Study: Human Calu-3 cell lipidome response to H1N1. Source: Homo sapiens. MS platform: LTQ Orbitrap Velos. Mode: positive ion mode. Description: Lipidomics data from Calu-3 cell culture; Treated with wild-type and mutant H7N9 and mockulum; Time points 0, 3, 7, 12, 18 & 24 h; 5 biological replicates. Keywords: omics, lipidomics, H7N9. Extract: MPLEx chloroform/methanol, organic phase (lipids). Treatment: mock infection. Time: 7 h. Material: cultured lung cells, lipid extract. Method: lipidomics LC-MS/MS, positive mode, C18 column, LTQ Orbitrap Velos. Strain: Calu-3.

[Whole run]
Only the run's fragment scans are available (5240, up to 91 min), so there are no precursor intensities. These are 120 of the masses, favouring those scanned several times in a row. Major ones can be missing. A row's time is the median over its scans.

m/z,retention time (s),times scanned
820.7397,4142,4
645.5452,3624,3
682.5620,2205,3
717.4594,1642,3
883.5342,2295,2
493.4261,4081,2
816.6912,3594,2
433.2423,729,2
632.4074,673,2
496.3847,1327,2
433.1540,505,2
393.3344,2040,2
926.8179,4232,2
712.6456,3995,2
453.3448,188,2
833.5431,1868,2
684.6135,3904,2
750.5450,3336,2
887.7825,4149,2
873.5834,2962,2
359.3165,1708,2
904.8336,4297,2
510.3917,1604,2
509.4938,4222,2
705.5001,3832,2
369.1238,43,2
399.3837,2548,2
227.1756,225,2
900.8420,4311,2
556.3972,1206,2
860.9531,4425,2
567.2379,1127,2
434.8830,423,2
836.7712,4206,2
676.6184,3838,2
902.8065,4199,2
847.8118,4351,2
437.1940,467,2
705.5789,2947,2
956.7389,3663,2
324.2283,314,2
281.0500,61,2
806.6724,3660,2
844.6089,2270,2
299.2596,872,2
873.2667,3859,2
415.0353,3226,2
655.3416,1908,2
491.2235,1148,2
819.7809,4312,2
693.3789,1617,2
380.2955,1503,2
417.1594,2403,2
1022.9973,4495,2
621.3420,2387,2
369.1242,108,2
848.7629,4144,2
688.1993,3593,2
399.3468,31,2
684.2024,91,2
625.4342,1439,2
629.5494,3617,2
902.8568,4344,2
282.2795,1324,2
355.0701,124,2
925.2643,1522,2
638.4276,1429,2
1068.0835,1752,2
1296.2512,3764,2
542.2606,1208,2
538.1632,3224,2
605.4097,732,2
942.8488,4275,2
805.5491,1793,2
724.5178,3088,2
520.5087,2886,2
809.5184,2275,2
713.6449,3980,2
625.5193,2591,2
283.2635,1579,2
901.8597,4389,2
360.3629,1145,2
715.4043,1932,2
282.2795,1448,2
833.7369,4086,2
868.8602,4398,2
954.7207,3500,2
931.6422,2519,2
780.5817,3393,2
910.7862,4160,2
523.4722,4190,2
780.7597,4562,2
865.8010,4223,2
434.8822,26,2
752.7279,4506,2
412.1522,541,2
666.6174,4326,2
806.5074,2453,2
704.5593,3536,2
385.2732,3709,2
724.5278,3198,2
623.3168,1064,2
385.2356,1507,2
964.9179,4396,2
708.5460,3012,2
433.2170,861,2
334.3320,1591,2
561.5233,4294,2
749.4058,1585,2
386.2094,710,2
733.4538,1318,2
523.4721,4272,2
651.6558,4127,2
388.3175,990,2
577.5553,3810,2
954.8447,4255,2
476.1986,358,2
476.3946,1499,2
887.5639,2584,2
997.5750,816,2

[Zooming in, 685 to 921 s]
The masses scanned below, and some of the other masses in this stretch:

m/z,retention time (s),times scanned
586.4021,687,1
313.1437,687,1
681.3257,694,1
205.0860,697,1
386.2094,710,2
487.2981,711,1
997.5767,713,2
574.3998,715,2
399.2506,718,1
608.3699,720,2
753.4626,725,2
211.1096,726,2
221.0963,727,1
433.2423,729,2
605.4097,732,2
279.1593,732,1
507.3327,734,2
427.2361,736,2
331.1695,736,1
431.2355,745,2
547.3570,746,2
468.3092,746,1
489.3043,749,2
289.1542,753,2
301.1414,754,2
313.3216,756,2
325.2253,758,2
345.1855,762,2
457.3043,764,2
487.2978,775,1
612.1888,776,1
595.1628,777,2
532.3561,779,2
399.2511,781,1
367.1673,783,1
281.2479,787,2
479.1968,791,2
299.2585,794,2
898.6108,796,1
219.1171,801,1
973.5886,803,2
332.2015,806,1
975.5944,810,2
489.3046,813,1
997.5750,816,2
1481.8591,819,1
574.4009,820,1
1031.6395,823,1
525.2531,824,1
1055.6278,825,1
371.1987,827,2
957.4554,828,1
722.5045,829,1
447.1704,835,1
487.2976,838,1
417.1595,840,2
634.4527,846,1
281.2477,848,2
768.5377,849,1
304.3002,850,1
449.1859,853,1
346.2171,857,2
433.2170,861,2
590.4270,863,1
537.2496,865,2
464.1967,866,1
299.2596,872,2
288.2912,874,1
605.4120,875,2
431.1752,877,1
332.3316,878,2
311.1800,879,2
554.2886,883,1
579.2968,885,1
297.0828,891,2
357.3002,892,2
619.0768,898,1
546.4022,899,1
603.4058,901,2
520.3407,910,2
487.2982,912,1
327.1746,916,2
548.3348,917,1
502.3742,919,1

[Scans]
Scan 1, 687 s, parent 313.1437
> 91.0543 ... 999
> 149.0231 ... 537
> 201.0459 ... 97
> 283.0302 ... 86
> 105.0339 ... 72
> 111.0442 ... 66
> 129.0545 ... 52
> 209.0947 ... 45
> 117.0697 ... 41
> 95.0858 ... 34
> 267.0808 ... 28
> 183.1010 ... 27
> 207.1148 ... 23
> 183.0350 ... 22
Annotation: C19H21O4+; most likely C19H20O4 as [M+H]+. No structure assigned. Likely class: Benzene and substituted derivatives.
Annotated peaks: 91.0543 C7H7+; 105.0339 C7H5O+; 111.0442 C6H7O2+; 117.0697 C9H9+ (loss of C10H12O4); 129.0545 C6H9O3+ (loss of C13H12O); 149.0231 C8H5O3+ (loss of C11H16O)

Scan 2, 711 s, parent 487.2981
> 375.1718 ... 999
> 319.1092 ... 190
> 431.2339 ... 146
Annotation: C29H44O4P+; most likely C29H43O4P as [M+H]+. No structure assigned.
Ranked candidates for C29H43O4P [M+H]+: CC(C)(C)c1cc2c(c(C(C)(C)C)c1)OP(=O)(O)Oc1c(cc(C(C)(C)C)cc1C(C)(C)C)C2: 0.48; CC(C)(C)c1ccc2c(C(C)(C)C)c1Cc1c(C(C)(C)C)ccc(c1C(C)(C)C)OP(=O)(O)O2: 0.04; COP1(=O)Oc2c(cc(C(C)(C)C)cc2C(C)(C)C)-c2cc(C(C)(C)C)cc(C(C)(C)C)c2O1: 0.04; CC(C)(C)c1cc2c(c(C(C)(C)C)c1)Cc1c(cc(C(C)(C)C)cc1C(C)(C)C)OP(=O)(O)O2: 0.04; other: 0.40
Annotated peaks: 319.1092 C17H20O4P+ (loss of C12H24); 375.1718 C21H28O4P+ (loss of C8H16); 431.2339 C25H36O4P+ (loss of C4H8)

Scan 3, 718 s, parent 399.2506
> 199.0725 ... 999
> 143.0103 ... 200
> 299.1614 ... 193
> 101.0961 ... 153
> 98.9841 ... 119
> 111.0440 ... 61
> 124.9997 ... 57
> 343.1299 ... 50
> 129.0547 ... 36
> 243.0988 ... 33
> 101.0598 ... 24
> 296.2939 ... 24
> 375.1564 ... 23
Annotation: Tentative: Tri(butoxyethyl)phosphate (C18H39O7P, [M+H]+), CCCCOCCOP(=O)(OCCOCCCC)OCCOCCCC, or a close isomer.
Annotated peaks: 98.9841 H4O4P+; 101.0961 C6H13O+; 124.9997 C2H6O4P+; 143.0103 C2H8O5P+; 199.0725 C6H16O5P+; 243.0988 C8H20O6P+ (loss of C10H20O); 299.1614 C12H28O6P+ (loss of C6H12O)

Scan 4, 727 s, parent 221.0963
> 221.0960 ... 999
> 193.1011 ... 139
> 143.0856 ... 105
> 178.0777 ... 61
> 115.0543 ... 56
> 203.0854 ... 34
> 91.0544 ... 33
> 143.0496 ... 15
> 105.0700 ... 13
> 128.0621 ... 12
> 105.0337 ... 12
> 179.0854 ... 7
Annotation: Composition C16H13O+; not identified further.
Annotated peaks: 91.0544 C7H7+ (loss of C9H6O); 105.0337 C7H5O+ (loss of C9H8); 105.0700 C8H9+ (loss of C8H4O); 115.0543 C9H7+ (loss of C7H6O); 143.0496 C10H7O+ (loss of C6H6); 178.0777 C14H10+•; 179.0854 C14H11+ (loss of C2H2O); 193.1011 C15H13+ (loss of CO); 203.0854 C16H11+ (loss of H2O); 221.0960 C16H13O+ (precursor)

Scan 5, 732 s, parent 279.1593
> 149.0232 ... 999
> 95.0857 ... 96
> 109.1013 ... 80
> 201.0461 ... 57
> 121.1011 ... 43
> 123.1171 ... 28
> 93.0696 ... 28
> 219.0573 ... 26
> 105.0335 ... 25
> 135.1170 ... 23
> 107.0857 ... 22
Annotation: Formula C16H22O4, ion [M+H]+. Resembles Dibutyl phthalate (CCCCOC(=O)c1ccccc1C(=O)OCCCC) but not peak for peak; possibly an isomer.
Annotated peaks: 95.0857 C7H11+ (loss of C9H12O4); 109.1013 C8H13+ (loss of C8H10O4); 121.1011 C9H13+ (loss of C7H10O4); 123.1171 C9H15+ (loss of C7H8O4); 135.1170 C10H15+ (loss of C6H8O4); 149.0232 C8H5O3+ (loss of C8H18O)

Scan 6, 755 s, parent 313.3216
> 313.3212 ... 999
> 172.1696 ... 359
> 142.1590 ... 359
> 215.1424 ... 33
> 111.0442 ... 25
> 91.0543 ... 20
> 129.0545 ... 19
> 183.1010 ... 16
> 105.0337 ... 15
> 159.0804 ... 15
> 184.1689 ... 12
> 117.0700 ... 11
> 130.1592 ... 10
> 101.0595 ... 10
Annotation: C19H41N2O+; most likely C19H40N2O as [M+H]+. No structure assigned. Likely class: Carboxylic acids and derivatives.
Ranked candidates for C19H40N2O [M+H]+: CCCCCCCCNCCC(=O)NCCCCCCCC (in silico): 0.10; other: 0.90
Annotated peaks: 91.0543 C7H7+; 142.1590 C9H20N+ (loss of C10H21NO); 172.1696 C10H22NO+ (loss of C9H19N); 313.3212 C19H41N2O+ (precursor)

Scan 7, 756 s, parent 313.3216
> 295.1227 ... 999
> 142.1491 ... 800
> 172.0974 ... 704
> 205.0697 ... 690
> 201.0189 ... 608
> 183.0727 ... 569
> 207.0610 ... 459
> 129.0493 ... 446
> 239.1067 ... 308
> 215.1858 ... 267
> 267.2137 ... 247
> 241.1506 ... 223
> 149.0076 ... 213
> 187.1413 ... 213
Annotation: Composition C19H41N2O+; not identified further. This scan alone may not settle the call. Some main peaks are unassigned, so the spectrum may be mixed.

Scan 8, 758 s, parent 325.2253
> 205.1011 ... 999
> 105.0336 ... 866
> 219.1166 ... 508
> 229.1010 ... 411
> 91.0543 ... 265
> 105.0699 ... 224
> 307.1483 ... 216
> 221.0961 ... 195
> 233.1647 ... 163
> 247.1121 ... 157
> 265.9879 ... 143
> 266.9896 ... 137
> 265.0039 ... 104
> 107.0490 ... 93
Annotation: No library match. Formula: undetermined. Fragments with one fitting formula: 107.0490 C7H7O+, 105.0699 C8H9+, 91.0543 C7H7+.

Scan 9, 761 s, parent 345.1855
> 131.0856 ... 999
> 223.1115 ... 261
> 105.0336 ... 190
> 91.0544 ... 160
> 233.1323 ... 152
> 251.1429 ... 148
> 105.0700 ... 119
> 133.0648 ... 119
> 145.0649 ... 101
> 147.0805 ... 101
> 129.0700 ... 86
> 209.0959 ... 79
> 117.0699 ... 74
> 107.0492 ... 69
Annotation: Ion formula probably C24H25O2+.
Annotated peaks: 91.0544 C7H7+; 105.0336 C7H5O+; 105.0700 C8H9+; 107.0492 C7H7O+; 117.0699 C9H9+; 129.0700 C10H9+; 131.0856 C10H11+; 133.0648 C9H9O+; 145.0649 C10H9O+; 147.0805 C10H11O+ (loss of C14H14O); 209.0959 C15H13O+ (loss of C9H12O); 223.1115 C16H15O+ (loss of C8H10O); 233.1323 C18H17+ (loss of C6H8O2); 251.1429 C18H19O+ (loss of C6H6O)

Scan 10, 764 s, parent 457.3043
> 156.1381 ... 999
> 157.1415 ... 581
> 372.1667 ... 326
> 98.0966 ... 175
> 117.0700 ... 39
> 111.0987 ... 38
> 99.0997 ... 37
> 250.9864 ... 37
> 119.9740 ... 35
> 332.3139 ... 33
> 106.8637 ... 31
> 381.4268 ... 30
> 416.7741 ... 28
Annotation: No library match. Formula: undetermined. Fragments with one fitting formula: 156.1381 C9H18NO+, 98.0966 C6H12N+.

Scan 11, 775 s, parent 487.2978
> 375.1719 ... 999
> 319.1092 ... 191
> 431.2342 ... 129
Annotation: C29H44O4P+; most likely C29H43O4P as [M+H]+. No structure assigned. Likely class: Organic phosphoric acids and derivatives.
Ranked candidates for C29H43O4P [M+H]+: CC(C)(C)c1cc2c(c(C(C)(C)C)c1)OP(=O)(O)Oc1c(cc(C(C)(C)C)cc1C(C)(C)C)C2: 0.48; CC(C)(C)c1ccc2c(C(C)(C)C)c1Cc1c(C(C)(C)C)ccc(c1C(C)(C)C)OP(=O)(O)O2: 0.04; COP1(=O)Oc2c(cc(C(C)(C)C)cc2C(C)(C)C)-c2cc(C(C)(C)C)cc(C(C)(C)C)c2O1: 0.04; CC(C)(C)c1cc2c(c(C(C)(C)C)c1)Cc1c(cc(C(C)(C)C)cc1C(C)(C)C)OP(=O)(O)O2: 0.04; other: 0.40
Annotated peaks: 319.1092 C17H20O4P+ (loss of C12H24); 375.1719 C21H28O4P+ (loss of C8H16); 431.2342 C25H36O4P+ (loss of C4H8)

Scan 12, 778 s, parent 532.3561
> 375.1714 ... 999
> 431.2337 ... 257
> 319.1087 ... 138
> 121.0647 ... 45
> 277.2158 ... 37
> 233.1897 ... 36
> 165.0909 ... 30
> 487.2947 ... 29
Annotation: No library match. Candidate ion formulas, none certain: C31H51NO4P+ 0.15.

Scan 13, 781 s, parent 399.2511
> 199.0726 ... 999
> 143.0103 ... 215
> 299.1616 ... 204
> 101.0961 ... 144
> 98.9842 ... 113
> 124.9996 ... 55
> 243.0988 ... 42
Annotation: Neutral formula C18H39O7P ([M+H]+); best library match Tri(butoxyethyl)phosphate, SMILES CCCCOCCOP(=O)(OCCOCCCC)OCCOCCCC. (Organic phosphoric acids and derivatives).
Annotated peaks: 98.9842 H4O4P+; 101.0961 C6H13O+; 124.9996 C2H6O4P+; 143.0103 C2H8O5P+; 199.0726 C6H16O5P+; 243.0988 C8H20O6P+ (loss of C10H20O); 299.1616 C12H28O6P+ (loss of C6H12O)

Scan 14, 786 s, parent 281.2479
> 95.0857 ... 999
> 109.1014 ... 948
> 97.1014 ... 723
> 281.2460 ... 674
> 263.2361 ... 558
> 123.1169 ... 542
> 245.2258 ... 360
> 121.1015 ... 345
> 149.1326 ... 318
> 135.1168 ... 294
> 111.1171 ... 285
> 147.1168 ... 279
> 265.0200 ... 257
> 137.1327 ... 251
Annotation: Composition C18H33O2+; not identified further.
Annotated peaks: 95.0857 C7H11+ (loss of C11H22O2); 97.1014 C7H13+ (loss of C11H20O2); 109.1014 C8H13+ (loss of C10H20O2); 111.1171 C8H15+ (loss of C10H18O2); 121.1015 C9H13+ (loss of C9H20O2); 123.1169 C9H15+ (loss of C9H18O2); 135.1168 C10H15+ (loss of C8H18O2); 137.1327 C10H17+ (loss of C8H16O2); 147.1168 C11H15+; 149.1326 C11H17+ (loss of C7H16O2); 245.2258 C18H29+ (loss of 2 H2O); 263.2361 C18H31O+ (loss of H2O); 281.2460 C18H33O2+ (precursor)

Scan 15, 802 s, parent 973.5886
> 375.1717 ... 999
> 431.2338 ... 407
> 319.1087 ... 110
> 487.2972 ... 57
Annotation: Ion formula probably C58H87O8P2+.
Annotated peaks: 319.1087 C17H20O4P+; 375.1717 C21H28O4P+; 487.2972 C29H44O4P+

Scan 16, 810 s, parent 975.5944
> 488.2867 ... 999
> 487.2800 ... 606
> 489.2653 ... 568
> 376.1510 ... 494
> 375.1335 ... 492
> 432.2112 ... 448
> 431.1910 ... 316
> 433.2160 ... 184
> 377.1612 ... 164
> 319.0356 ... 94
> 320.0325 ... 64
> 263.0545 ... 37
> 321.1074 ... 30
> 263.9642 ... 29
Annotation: Ion formula probably C58H87O8P2+. The selected precursor is its M+2 isotope peak.

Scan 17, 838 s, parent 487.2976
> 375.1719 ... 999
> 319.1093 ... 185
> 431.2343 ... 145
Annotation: C29H44O4P+; most likely C29H43O4P as [M+H]+. No structure assigned. Likely class: Organic phosphoric acids and derivatives.
Ranked candidates for C29H43O4P [M+H]+: CC(C)(C)c1cc2c(c(C(C)(C)C)c1)OP(=O)(O)Oc1c(cc(C(C)(C)C)cc1C(C)(C)C)C2: 0.48; CC(C)(C)c1ccc2c(C(C)(C)C)c1Cc1c(C(C)(C)C)ccc(c1C(C)(C)C)OP(=O)(O)O2: 0.04; COP1(=O)Oc2c(cc(C(C)(C)C)cc2C(C)(C)C)-c2cc(C(C)(C)C)cc(C(C)(C)C)c2O1: 0.04; CC(C)(C)c1cc2c(c(C(C)(C)C)c1)Cc1c(cc(C(C)(C)C)cc1C(C)(C)C)OP(=O)(O)O2: 0.04; other: 0.40
Annotated peaks: 319.1093 C17H20O4P+ (loss of C12H24); 375.1719 C21H28O4P+ (loss of C8H16); 431.2343 C25H36O4P+ (loss of C4H8)

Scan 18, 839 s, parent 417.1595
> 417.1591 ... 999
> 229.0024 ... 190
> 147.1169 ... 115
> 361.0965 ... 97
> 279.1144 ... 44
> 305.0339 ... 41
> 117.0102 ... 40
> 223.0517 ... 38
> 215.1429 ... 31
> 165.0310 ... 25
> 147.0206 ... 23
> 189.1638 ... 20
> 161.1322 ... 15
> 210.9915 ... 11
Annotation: Tentatively CC(C)(C)c1ccc(OP2OCC3(COP(O)OC3)CO2)c(C(C)(C)C)c1 or a related isomer (C19H30O6P2, [M+H]+).
Ranked candidates for C19H30O6P2 [M+H]+: CC(C)(C)c1ccc(OP2OCC3(COP(O)OC3)CO2)c(C(C)(C)C)c1: 0.35; other: 0.65
Annotated peaks: 147.0206 C5H8O3P+; 147.1169 C11H15+; 161.1322 C12H17+; 189.1638 C14H21+; 210.9915 C5H9O5P2+; 215.1429 C15H19O+; 223.0517 C11H12O3P+ (loss of C8H19O3P); 229.0024 C5H11O6P2+ (loss of C14H20); 279.1144 C15H20O3P+ (loss of C4H11O3P); 305.0339 C11H15O6P2+ (loss of C8H16); 361.0965 C15H23O6P2+ (loss of C4H8); 417.1591 C19H31O6P2+ (precursor)

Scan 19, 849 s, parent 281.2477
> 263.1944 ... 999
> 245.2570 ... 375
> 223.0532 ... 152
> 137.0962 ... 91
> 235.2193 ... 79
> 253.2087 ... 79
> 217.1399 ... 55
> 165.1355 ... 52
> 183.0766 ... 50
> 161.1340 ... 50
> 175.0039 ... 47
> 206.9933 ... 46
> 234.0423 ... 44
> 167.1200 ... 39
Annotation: Composition C18H33O2+; not identified further. This scan alone may not settle the call. Some main peaks are unassigned, so the spectrum may be mixed.

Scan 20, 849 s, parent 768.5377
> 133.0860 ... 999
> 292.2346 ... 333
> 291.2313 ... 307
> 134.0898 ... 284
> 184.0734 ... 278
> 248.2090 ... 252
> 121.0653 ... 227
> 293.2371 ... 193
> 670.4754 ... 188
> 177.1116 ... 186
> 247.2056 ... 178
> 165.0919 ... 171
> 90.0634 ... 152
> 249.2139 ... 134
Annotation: Ion formula probably C39H76NO13+. The selected precursor is its M+2 isotope peak.

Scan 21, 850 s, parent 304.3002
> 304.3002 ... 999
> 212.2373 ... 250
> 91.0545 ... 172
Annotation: Benzododecinium, CCCCCCCCCCCC[N+](C)(C)Cc1ccccc1 or a close isomer (C21H38N, [M]+). Likely class: Benzene and substituted derivatives.
Ranked candidates for C21H38N [M]+: Benzododecinium, CCCCCCCCCCCC[N+](C)(C)Cc1ccccc1: 0.49; other: 0.51
Annotated peaks: 91.0545 C7H7+; 212.2373 C14H30N+ (loss of C7H8); 304.3002 C21H38N+ (precursor)

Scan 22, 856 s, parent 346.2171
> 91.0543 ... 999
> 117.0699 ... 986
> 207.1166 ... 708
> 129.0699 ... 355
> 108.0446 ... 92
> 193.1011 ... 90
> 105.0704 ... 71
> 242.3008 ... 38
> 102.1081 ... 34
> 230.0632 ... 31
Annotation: Ion formula probably C24H28NO+.
Annotated peaks: 91.0543 C7H7+; 105.0704 C8H9+; 108.0446 C6H6NO+; 117.0699 C9H9+; 129.0699 C10H9+; 193.1011 C15H13+ (loss of C9H15NO); 207.1166 C16H15+ (loss of C8H13NO)

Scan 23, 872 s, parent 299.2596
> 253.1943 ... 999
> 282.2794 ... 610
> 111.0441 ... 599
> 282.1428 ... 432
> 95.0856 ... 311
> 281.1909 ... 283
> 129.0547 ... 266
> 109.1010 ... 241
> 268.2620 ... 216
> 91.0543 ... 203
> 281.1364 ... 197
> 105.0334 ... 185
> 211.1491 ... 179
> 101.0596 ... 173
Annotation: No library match. Formula: undetermined. Fragments with one fitting formula: 129.0547 C6H9O3+, 109.1010 C8H13+, 101.0596 C5H9O2+, 95.0856 C7H11+, 91.0543 C7H7+.

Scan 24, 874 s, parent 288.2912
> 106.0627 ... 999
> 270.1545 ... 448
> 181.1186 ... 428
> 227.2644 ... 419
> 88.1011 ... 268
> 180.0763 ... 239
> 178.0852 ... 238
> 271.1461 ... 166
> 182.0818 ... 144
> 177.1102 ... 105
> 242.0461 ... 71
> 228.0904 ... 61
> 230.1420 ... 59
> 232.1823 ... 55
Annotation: Ion formula probably C17H38NO2+. This scan alone may not settle the call.

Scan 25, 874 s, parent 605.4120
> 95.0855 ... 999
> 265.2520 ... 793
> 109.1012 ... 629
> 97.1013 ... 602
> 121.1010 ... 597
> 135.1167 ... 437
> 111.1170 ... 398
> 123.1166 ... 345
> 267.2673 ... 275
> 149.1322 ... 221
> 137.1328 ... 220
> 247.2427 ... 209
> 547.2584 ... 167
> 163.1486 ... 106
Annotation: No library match. Candidate ion formulas, none certain: C40H58ClO2+ 0.13. Fragments with one fitting formula: 163.1486 C12H19+, 149.1322 C11H17+, 137.1328 C10H17+, 135.1167 C10H15+, 123.1166 C9H15+, 121.1010 C9H13+, 111.1170 C8H15+, 109.1012 C8H13+, 97.1013 C7H13+, 95.0855 C7H11+.

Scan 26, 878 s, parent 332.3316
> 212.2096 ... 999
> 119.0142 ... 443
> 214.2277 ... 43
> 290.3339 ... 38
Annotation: Ion formula probably C23H42N+.

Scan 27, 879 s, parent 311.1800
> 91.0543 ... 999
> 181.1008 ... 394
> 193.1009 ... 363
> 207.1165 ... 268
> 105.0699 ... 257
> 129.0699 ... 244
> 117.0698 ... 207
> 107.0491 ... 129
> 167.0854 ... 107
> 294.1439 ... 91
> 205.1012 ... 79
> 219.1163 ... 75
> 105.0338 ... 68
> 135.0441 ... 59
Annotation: Ion formula probably C24H23+.
Annotated peaks: 91.0543 C7H7+; 105.0699 C8H9+; 117.0698 C9H9+ (loss of C15H14); 129.0699 C10H9+ (loss of C14H14); 167.0854 C13H11+ (loss of C11H12); 181.1008 C14H13+ (loss of C10H10); 193.1009 C15H13+ (loss of C9H10); 205.1012 C16H13+ (loss of C8H10); 207.1165 C16H15+ (loss of C8H8); 219.1163 C17H15+ (loss of C7H8)

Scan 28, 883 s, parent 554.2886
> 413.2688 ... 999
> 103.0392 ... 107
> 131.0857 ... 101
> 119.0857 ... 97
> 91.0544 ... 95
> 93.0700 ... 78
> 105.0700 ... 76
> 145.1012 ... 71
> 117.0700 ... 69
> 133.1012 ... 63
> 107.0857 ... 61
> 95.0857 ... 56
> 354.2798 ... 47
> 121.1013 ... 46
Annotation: Level 3: related to LPE 22:6, with +CO (+27.9949 Da). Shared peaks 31, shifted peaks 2. Ion C28H45NO8P+, neutral C28H44NO8P. The link is tentative.
Annotated peaks: 91.0544 C7H7+; 93.0700 C7H9+; 95.0857 C7H11+; 105.0700 C8H9+; 107.0857 C8H11+; 117.0700 C9H9+; 119.0857 C9H11+; 121.1013 C9H13+; 131.0857 C10H11+; 133.1012 C10H13+; 145.1012 C11H13+; 354.2798 C24H36NO+; 413.2688 C26H37O4+ (loss of C2H8NO4P)

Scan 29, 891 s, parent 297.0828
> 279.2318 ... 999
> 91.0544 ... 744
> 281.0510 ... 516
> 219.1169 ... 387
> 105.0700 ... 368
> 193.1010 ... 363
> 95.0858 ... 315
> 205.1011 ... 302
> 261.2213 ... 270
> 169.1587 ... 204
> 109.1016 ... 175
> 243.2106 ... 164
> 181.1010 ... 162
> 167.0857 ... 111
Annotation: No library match. Formula: undetermined. Fragments with one fitting formula: 105.0700 C8H9+, 95.0858 C7H11+, 91.0544 C7H7+.

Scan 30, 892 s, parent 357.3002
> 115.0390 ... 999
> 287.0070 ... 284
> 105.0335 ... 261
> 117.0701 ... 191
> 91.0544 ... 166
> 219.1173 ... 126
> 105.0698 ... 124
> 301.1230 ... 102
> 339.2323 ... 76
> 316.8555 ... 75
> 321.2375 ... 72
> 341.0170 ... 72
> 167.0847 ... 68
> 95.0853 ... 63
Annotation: Ion formula probably C21H41O4+. Likely class: Fatty Acyls. This scan alone may not settle the call.
Annotated peaks: 91.0544 C7H7+; 95.0853 C7H11+; 105.0335 C7H5O+; 105.0698 C8H9+; 115.0390 C5H7O3+; 117.0701 C9H9+

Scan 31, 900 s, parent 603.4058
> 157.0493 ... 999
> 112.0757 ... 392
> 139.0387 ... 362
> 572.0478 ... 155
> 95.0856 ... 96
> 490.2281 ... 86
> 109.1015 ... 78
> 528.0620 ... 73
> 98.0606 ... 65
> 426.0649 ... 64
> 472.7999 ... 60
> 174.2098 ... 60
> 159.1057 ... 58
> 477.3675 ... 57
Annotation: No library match. Formula: undetermined. Fragments with one fitting formula: 112.0757 C6H10NO+, 109.1015 C8H13+, 98.0606 C5H8NO+, 95.0856 C7H11+.

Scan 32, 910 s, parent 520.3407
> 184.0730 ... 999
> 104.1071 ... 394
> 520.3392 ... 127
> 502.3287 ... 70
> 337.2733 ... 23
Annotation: lysophosphatidylcholine; LPC 18:2; C26H50NO7P; [M+H]+. The chain is known only by its carbons and double bonds.
Annotated peaks: 104.1071 C5H14NO+; 184.0730 C5H15NO4P+; 502.3287 C26H49NO6P+ (loss of H2O); 520.3392 C26H51NO7P+ (precursor)

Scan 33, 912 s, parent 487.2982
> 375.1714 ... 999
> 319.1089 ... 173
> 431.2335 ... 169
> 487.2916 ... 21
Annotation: C29H44O4P+; most likely C29H43O4P as [M+H]+. No structure assigned. Likely class: Organic phosphoric acids and derivatives.
Ranked candidates for C29H43O4P [M+H]+: CC(C)(C)c1cc2c(c(C(C)(C)C)c1)OP(=O)(O)Oc1c(cc(C(C)(C)C)cc1C(C)(C)C)C2: 0.47; CC(C)(C)c1ccc2c(C(C)(C)C)c1Cc1c(C(C)(C)C)ccc(c1C(C)(C)C)OP(=O)(O)O2: 0.04; COP1(=O)Oc2c(cc(C(C)(C)C)cc2C(C)(C)C)-c2cc(C(C)(C)C)cc(C(C)(C)C)c2O1: 0.04; CC(C)(C)c1cc2c(c(C(C)(C)C)c1)Cc1c(cc(C(C)(C)C)cc1C(C)(C)C)OP(=O)(O)O2: 0.04; other: 0.41
Annotated peaks: 319.1089 C17H20O4P+ (loss of C12H24); 375.1714 C21H28O4P+ (loss of C8H16); 431.2335 C25H36O4P+ (loss of C4H8); 487.2916 C29H44O4P+ (precursor)

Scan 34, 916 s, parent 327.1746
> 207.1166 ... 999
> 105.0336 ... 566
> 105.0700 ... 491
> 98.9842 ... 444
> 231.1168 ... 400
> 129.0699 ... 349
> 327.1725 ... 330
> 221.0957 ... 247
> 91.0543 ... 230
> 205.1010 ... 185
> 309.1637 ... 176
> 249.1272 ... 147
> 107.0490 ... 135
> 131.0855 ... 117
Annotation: Ion formula probably C24H23O+.
Annotated peaks: 91.0543 C7H7+; 105.0336 C7H5O+; 105.0700 C8H9+; 107.0490 C7H7O+; 129.0699 C10H9+ (loss of C14H14O); 131.0855 C10H11+ (loss of C14H12O); 205.1010 C16H13+ (loss of C8H10O); 207.1166 C16H15+ (loss of C8H8O); 221.0957 C16H13O+ (loss of C8H10); 231.1168 C18H15+ (loss of C6H8O); 249.1272 C18H17O+ (loss of C6H6); 309.1637 C24H21+ (loss of H2O); 327.1725 C24H23O+ (precursor)

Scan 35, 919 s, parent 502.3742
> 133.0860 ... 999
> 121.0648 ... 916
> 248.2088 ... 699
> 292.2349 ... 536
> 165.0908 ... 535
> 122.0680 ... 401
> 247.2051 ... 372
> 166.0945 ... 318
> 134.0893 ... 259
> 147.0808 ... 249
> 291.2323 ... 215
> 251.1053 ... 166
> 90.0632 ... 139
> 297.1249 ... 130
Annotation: Composition C27H52NO7+; not identified further.
Annotated peaks: 121.0648 C8H9O+; 147.0808 C10H11O+; 165.0908 C10H13O2+; 247.2051 C17H27O+

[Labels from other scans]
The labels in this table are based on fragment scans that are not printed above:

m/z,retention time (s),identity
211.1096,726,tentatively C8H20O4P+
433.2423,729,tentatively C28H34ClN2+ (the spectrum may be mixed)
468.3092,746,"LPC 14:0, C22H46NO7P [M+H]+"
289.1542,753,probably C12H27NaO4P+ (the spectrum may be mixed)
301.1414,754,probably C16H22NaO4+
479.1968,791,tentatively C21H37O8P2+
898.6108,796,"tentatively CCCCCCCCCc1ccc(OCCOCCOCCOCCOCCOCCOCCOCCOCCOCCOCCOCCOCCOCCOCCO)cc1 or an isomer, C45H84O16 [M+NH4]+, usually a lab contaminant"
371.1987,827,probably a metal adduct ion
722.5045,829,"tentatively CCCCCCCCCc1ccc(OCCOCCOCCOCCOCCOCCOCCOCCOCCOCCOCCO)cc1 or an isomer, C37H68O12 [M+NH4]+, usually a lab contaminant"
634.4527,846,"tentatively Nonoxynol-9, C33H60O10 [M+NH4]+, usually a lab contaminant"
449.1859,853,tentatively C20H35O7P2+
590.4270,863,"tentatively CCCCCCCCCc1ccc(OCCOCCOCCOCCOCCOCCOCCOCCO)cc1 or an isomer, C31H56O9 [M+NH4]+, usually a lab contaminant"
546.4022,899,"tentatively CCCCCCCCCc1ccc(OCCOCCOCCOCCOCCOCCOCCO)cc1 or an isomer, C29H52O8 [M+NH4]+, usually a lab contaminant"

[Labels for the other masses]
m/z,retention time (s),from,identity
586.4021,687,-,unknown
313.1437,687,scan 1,probably C19H20O4 [M+H]+
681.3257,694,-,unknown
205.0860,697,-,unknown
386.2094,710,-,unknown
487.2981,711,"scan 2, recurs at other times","probably C29H43O4P [M+H]+ (perhaps background, or a peak's tail)"
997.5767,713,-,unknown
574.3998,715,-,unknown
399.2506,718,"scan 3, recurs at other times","tentatively Tri(butoxyethyl)phosphate or an isomer, C18H39O7P [M+H]+, usually a lab contaminant (perhaps background, or a peak's tail)"
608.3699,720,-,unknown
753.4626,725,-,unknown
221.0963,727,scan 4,C16H13O+
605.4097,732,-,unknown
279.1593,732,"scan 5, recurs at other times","tentatively Dibutyl phthalate or an isomer, C16H22O4 [M+H]+, usually a lab contaminant (perhaps background, or a peak's tail)"
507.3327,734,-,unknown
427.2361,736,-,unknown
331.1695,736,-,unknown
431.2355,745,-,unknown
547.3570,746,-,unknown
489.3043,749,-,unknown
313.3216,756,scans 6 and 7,probably C19H40N2O [M+H]+
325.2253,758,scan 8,unknown
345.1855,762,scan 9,tentatively C24H25O2+
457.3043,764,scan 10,unknown
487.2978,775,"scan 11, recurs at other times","probably C29H43O4P [M+H]+ (perhaps background, or a peak's tail)"
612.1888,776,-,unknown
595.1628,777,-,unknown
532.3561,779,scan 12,unknown
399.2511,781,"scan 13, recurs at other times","putatively Tri(butoxyethyl)phosphate, C18H39O7P [M+H]+, usually a lab contaminant (perhaps background, or a peak's tail)"
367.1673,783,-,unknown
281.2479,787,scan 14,C18H33O2+
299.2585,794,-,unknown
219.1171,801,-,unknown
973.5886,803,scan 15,tentatively C58H87O8P2+
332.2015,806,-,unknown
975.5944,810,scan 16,perhaps an isotope peak of C58H87O8P2+
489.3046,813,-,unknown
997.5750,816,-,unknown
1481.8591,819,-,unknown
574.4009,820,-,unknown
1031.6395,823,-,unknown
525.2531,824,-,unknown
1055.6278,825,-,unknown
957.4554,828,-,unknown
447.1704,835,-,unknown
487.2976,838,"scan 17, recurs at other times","probably C29H43O4P [M+H]+ (perhaps background, or a peak's tail)"
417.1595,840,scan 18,"tentatively CC(C)(C)c1ccc(OP2OCC3(COP(O)OC3)CO2)c(C(C)(C)C)c1 or an isomer, C19H30O6P2 [M+H]+, usually a lab contaminant"
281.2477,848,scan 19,probably C18H33O2+ (the spectrum may be mixed)
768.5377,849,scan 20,perhaps an isotope peak of C39H76NO13+
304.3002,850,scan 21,"Benzododecinium or an isomer, C21H38N [M]+, usually a lab contaminant"
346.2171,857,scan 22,tentatively C24H28NO+
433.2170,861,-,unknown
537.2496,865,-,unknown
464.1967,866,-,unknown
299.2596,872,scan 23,unknown
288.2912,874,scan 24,tentatively C17H38NO2+
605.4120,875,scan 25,unknown
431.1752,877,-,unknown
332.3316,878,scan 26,tentatively C23H42N+
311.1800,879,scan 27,tentatively C24H23+
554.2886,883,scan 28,C28H45NO8P+
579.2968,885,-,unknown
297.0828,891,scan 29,unknown
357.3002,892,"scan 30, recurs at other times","tentatively C21H41O4+ (perhaps background, or a peak's tail)"
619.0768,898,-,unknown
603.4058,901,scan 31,unknown
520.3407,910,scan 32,"LPC 18:2, C26H50NO7P [M+H]+"
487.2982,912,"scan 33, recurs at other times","probably C29H43O4P [M+H]+ (perhaps background, or a peak's tail)"
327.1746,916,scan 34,tentatively C24H23O+
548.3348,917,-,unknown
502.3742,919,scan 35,C27H52NO7+